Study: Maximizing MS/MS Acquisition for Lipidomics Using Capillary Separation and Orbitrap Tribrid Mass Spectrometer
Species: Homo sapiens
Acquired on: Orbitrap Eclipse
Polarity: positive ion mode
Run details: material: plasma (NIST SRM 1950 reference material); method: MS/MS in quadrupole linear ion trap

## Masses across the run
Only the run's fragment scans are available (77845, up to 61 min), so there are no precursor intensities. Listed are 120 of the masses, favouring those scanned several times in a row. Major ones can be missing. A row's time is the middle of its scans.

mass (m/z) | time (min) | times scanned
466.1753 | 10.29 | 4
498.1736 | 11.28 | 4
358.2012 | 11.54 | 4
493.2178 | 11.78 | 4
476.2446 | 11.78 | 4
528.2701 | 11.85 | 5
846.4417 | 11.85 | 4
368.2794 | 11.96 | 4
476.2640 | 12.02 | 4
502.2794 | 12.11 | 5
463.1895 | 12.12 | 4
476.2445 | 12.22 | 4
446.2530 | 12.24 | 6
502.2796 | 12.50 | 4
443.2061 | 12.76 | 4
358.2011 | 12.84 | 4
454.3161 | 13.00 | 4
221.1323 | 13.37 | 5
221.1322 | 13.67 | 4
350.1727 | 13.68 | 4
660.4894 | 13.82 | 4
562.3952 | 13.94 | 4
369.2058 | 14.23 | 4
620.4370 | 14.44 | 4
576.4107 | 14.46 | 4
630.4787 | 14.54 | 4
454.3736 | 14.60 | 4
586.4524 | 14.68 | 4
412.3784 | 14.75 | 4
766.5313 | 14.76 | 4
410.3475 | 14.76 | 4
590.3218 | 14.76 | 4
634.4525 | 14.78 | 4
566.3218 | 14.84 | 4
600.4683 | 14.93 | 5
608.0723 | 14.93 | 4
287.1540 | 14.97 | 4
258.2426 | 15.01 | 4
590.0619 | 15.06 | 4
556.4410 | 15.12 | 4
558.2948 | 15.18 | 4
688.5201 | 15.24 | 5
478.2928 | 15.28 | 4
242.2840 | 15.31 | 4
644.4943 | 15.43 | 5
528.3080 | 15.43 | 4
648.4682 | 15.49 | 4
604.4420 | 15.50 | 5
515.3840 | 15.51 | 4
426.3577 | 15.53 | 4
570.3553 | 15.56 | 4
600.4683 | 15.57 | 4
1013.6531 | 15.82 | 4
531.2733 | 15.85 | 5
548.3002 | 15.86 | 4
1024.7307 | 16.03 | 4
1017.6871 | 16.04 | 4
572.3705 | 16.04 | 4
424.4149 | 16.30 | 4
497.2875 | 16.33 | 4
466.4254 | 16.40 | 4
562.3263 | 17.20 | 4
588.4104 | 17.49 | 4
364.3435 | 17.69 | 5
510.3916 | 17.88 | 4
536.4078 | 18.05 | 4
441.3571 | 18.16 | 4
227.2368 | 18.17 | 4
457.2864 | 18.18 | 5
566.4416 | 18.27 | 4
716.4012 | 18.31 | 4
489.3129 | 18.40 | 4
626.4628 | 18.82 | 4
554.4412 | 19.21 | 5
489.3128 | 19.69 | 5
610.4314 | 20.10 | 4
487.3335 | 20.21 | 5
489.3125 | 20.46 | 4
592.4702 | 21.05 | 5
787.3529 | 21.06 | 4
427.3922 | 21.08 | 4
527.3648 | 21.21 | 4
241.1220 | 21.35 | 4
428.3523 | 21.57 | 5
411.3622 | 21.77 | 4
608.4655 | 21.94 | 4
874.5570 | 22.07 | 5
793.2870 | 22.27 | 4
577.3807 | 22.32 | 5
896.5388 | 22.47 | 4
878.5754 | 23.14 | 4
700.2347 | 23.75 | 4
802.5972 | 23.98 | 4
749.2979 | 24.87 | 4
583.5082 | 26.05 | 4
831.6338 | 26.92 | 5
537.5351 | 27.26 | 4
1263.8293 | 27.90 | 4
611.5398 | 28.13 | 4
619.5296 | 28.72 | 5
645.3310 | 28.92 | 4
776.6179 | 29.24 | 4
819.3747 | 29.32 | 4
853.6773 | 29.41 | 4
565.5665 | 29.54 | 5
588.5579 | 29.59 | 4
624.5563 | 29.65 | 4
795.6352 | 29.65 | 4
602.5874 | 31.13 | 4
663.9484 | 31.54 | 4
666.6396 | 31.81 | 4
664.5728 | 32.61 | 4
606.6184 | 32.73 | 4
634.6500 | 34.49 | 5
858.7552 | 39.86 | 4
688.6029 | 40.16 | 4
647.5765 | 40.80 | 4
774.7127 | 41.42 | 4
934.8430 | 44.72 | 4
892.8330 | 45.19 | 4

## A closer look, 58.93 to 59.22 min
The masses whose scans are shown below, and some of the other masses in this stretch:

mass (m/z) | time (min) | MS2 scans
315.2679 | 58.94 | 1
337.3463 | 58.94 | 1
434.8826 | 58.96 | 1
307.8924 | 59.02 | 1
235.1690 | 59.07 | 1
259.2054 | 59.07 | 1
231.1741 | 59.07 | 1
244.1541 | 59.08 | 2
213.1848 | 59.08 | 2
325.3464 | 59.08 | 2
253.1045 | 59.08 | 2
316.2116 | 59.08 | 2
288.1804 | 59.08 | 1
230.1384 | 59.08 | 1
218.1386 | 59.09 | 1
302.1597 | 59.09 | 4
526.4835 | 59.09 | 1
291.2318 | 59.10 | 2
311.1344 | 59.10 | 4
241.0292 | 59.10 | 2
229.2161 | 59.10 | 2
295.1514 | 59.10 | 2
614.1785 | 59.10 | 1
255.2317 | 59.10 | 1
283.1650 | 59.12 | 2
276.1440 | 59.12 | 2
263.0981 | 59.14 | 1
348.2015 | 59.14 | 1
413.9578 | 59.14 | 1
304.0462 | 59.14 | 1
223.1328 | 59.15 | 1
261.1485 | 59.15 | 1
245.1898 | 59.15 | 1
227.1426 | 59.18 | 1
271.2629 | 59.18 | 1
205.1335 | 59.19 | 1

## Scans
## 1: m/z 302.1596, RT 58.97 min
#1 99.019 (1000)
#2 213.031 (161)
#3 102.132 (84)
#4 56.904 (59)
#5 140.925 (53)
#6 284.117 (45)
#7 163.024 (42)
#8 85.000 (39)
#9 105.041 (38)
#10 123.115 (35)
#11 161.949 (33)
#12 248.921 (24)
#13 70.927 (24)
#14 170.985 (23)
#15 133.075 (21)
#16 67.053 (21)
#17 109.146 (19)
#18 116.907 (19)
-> Ion formula C14H24NO6+; adduct and structure open. A better scan would help confirm this. Much of the strong signal is not assigned to this ion.

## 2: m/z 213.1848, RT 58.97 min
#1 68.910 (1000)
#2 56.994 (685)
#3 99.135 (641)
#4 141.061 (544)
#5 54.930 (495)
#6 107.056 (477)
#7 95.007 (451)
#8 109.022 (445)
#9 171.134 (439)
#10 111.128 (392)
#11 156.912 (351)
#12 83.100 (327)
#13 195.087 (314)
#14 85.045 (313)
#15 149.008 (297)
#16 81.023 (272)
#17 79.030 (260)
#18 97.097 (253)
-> Tentative composition C13H25O2+. Much of the strong signal is not assigned to this ion.

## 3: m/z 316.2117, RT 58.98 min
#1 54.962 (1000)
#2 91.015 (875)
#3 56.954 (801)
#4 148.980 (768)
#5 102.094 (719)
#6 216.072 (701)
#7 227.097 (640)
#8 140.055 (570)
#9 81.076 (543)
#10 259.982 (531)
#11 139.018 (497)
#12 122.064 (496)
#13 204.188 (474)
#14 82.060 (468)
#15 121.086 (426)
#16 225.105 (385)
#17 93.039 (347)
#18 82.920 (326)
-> No formula scored well. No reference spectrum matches.

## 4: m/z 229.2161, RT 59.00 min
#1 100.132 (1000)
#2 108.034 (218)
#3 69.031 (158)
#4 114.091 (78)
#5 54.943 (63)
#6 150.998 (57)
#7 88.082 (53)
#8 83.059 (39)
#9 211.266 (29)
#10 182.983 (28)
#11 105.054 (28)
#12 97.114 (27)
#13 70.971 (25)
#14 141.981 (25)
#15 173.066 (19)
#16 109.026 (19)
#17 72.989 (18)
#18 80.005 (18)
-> Tentative composition C14H29O2+. Much of the strong signal is not assigned to this ion.

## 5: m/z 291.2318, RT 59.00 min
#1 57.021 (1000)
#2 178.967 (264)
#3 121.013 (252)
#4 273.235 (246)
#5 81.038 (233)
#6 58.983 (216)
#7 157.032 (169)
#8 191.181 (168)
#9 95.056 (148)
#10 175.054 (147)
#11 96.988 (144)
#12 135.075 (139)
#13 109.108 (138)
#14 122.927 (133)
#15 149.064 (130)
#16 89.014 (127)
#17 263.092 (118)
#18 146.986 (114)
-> Tentative composition C19H31O2+. Much of the strong signal is not assigned to this ion.

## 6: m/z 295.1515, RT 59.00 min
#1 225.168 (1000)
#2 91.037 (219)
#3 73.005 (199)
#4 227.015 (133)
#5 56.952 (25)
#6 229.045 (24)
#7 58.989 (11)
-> Tentative composition C14H24NaO5+. Another ion of the same compound would help confirm this. Much of the strong signal is not assigned to this ion.

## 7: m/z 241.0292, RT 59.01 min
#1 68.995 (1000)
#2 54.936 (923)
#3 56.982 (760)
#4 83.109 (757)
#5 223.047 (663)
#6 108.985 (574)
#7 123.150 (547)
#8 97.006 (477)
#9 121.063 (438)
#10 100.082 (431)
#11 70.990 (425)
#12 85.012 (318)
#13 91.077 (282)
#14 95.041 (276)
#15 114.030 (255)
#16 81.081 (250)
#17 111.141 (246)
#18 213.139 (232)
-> No formula scored well. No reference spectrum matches.

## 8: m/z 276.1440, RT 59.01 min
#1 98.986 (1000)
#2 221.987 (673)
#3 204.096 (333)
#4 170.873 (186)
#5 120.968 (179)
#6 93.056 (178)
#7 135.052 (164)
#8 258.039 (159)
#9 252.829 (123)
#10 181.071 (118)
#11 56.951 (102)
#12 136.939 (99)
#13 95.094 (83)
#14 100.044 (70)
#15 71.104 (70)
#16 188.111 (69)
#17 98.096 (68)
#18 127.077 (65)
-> No formula scored well. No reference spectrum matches.

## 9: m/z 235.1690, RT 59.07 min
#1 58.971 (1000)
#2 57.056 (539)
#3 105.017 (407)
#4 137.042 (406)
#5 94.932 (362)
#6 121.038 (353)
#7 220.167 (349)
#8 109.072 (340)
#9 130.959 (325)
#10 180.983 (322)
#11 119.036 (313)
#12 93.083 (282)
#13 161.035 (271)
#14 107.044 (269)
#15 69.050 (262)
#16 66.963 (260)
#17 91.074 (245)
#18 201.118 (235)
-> Tentative composition C15H23O2+. Much of the strong signal is not assigned to this ion.

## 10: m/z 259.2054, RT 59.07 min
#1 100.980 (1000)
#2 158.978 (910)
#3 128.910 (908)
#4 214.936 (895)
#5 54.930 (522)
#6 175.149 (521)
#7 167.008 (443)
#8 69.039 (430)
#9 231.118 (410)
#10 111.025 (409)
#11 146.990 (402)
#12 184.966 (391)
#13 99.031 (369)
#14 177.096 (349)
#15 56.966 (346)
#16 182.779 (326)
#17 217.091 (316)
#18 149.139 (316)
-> No formula scored well. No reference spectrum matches.

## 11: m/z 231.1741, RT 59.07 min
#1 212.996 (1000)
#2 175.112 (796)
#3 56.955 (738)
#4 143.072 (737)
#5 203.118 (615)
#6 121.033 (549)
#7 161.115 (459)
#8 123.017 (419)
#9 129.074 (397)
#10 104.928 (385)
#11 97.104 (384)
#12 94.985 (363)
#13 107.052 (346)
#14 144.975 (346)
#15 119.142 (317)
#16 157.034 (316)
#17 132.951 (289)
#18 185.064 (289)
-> Tentative composition C16H23O+. The call may need more than this one scan. Much of the strong signal is not assigned to this ion.

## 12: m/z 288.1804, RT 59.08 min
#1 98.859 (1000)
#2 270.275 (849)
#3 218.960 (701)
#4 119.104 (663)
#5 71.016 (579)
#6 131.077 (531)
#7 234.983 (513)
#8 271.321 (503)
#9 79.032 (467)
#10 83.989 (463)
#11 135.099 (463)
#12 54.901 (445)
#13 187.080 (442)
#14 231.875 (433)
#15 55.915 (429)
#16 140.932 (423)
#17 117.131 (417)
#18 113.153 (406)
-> No formula scored well. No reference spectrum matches.

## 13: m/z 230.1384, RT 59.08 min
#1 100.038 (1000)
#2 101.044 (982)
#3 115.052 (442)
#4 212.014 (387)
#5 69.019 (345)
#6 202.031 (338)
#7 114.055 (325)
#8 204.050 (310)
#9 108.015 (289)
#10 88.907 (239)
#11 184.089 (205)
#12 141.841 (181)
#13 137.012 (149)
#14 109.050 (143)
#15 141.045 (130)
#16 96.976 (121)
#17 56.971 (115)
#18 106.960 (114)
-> Tentative composition C11H20NO4+.

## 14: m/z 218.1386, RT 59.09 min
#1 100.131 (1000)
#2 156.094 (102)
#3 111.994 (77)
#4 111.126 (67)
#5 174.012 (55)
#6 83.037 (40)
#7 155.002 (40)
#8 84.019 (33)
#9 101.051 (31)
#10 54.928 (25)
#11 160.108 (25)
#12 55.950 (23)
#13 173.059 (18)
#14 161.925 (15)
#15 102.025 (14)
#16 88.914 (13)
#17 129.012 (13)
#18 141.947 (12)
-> Tentative composition C10H20NO4+. Much of the strong signal is not assigned to this ion.

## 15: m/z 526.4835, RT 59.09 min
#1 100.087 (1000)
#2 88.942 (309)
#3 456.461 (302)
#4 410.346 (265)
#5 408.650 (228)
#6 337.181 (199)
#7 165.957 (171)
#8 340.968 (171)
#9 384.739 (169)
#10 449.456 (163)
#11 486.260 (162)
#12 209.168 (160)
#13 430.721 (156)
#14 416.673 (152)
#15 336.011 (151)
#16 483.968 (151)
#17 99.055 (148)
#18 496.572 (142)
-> No formula scored well. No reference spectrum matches.

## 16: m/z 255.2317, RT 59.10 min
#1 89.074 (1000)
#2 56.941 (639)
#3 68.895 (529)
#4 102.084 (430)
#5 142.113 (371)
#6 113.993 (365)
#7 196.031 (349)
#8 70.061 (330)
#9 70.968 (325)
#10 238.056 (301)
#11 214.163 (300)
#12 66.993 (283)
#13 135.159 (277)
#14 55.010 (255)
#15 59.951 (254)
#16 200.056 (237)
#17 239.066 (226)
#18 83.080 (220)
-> Tentative composition C16H31O2+. Much of the strong signal is not assigned to this ion.

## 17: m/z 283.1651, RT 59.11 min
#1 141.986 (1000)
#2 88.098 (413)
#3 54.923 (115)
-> Tentative composition C14H23N2O4+. A better scan would help confirm this. Much of the strong signal is not assigned to this ion.

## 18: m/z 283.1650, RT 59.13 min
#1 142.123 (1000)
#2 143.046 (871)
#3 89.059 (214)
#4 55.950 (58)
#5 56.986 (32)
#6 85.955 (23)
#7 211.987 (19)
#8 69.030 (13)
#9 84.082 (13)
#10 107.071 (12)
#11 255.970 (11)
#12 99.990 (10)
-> Tentative composition C14H23N2O4+. A better scan would help confirm this. (p = 0.73).
Peaks:
  142.123 C8H16NO+
Ranked candidates for C7H11NO2 [2M+H]+:
  1-morpholin-4-ylprop-2-en-1-one, C=CC(=O)N1CCOCC1 (0.24)
  none of these (0.76)

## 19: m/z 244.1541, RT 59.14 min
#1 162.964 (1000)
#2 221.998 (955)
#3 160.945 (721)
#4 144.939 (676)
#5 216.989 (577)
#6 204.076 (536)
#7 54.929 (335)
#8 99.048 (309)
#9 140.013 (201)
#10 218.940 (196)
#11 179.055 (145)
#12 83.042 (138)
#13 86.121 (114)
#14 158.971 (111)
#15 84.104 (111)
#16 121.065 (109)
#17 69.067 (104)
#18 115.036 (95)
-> Tentative composition C12H22NO4+. A better scan would help confirm this. Much of the strong signal is not assigned to this ion.

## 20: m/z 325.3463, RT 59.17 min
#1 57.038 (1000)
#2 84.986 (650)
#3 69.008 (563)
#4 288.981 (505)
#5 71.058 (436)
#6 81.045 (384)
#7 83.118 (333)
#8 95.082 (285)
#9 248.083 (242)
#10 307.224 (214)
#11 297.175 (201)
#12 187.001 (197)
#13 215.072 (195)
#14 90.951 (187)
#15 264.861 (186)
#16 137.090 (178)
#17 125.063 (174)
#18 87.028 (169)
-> No formula scored well. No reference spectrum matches.

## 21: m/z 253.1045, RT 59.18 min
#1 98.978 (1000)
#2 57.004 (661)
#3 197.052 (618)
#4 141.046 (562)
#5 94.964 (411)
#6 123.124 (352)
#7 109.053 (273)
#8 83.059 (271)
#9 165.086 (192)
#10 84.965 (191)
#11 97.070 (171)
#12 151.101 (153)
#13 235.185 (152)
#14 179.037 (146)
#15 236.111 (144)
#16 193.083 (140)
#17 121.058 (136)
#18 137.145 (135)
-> Mass differences fit C2H4O2 to 193.083. No formula scored well. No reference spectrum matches.

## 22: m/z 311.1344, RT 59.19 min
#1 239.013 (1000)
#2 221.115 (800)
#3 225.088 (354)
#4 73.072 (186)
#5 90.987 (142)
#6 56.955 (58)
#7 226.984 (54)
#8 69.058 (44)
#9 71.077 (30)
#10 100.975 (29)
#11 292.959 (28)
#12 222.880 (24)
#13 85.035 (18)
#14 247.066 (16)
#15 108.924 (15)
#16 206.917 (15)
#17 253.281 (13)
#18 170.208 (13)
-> Likely siloxane background ion. A better scan would help confirm this. (p = 0.93)

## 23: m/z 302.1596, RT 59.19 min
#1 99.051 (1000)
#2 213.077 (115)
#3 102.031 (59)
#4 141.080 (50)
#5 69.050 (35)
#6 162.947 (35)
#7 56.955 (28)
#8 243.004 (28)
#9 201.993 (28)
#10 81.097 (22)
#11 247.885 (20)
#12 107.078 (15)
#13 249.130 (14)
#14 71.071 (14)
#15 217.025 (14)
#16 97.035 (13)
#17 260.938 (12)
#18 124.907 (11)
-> Ion formula C14H24NO6+; adduct and structure open. A better scan would help confirm this. Much of the strong signal is not assigned to this ion.

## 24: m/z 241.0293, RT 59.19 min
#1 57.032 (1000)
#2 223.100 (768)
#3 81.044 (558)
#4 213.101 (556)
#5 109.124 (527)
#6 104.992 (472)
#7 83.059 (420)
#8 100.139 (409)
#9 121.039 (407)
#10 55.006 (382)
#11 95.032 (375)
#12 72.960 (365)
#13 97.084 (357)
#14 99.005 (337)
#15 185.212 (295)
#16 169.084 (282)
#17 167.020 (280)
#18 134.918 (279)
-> No formula scored well. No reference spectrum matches.

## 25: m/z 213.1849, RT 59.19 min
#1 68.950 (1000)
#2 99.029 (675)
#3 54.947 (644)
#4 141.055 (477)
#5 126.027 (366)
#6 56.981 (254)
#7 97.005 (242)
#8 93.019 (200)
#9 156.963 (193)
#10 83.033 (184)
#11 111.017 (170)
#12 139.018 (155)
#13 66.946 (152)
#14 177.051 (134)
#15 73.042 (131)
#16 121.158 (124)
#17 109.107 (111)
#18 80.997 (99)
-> Tentative composition C13H25O2+. Much of the strong signal is not assigned to this ion.

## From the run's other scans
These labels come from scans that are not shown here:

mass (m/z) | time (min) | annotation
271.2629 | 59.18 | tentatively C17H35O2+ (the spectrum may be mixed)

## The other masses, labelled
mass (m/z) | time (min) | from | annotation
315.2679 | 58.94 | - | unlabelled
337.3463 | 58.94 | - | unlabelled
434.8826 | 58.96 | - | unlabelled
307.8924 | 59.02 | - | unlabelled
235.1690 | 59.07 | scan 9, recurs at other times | tentatively C15H23O2+ (the spectrum may be mixed) (perhaps background, or a peak's tail)
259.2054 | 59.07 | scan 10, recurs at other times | unlabelled (perhaps background, or a peak's tail)
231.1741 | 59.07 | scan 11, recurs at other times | tentatively C16H23O+ (the spectrum may be mixed) (perhaps background, or a peak's tail)
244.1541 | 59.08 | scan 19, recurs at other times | tentatively C12H22NO4+ (the spectrum may be mixed) (perhaps background, or a peak's tail)
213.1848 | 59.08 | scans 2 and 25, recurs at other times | tentatively C13H25O2+ (the spectrum may be mixed) (perhaps background, or a peak's tail)
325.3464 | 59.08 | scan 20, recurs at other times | unlabelled (perhaps background, or a peak's tail)
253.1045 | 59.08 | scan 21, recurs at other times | unlabelled (perhaps background, or a peak's tail)
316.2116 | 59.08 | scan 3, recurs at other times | unlabelled (perhaps background, or a peak's tail)
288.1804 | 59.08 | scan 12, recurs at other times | unlabelled (perhaps background, or a peak's tail)
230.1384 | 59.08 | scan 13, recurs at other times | tentatively C11H20NO4+ (perhaps background, or a peak's tail)
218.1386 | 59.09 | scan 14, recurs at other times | tentatively C10H20NO4+ (the spectrum may be mixed) (perhaps background, or a peak's tail)
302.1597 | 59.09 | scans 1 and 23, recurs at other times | probably C14H24NO6+ (the spectrum may be mixed) (perhaps background, or a peak's tail)
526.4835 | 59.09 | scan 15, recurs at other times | unlabelled (perhaps background, or a peak's tail)
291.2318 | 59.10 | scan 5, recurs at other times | tentatively C19H31O2+ (the spectrum may be mixed) (perhaps background, or a peak's tail)
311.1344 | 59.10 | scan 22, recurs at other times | probably a siloxane background ion (perhaps background, or a peak's tail)
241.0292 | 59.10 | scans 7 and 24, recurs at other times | unlabelled (perhaps background, or a peak's tail)
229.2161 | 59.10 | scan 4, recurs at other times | tentatively C14H29O2+ (the spectrum may be mixed) (perhaps background, or a peak's tail)
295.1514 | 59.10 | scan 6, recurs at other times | tentatively C14H24NaO5+ (the spectrum may be mixed) (perhaps background, or a peak's tail)
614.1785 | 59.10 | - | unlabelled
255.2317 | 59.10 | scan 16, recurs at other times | tentatively C16H31O2+ (the spectrum may be mixed) (perhaps background, or a peak's tail)
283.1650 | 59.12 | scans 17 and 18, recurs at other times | tentatively C14H23N2O4+ (the spectrum may be mixed) (perhaps background, or a peak's tail)
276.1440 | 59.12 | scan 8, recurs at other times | unlabelled (perhaps background, or a peak's tail)
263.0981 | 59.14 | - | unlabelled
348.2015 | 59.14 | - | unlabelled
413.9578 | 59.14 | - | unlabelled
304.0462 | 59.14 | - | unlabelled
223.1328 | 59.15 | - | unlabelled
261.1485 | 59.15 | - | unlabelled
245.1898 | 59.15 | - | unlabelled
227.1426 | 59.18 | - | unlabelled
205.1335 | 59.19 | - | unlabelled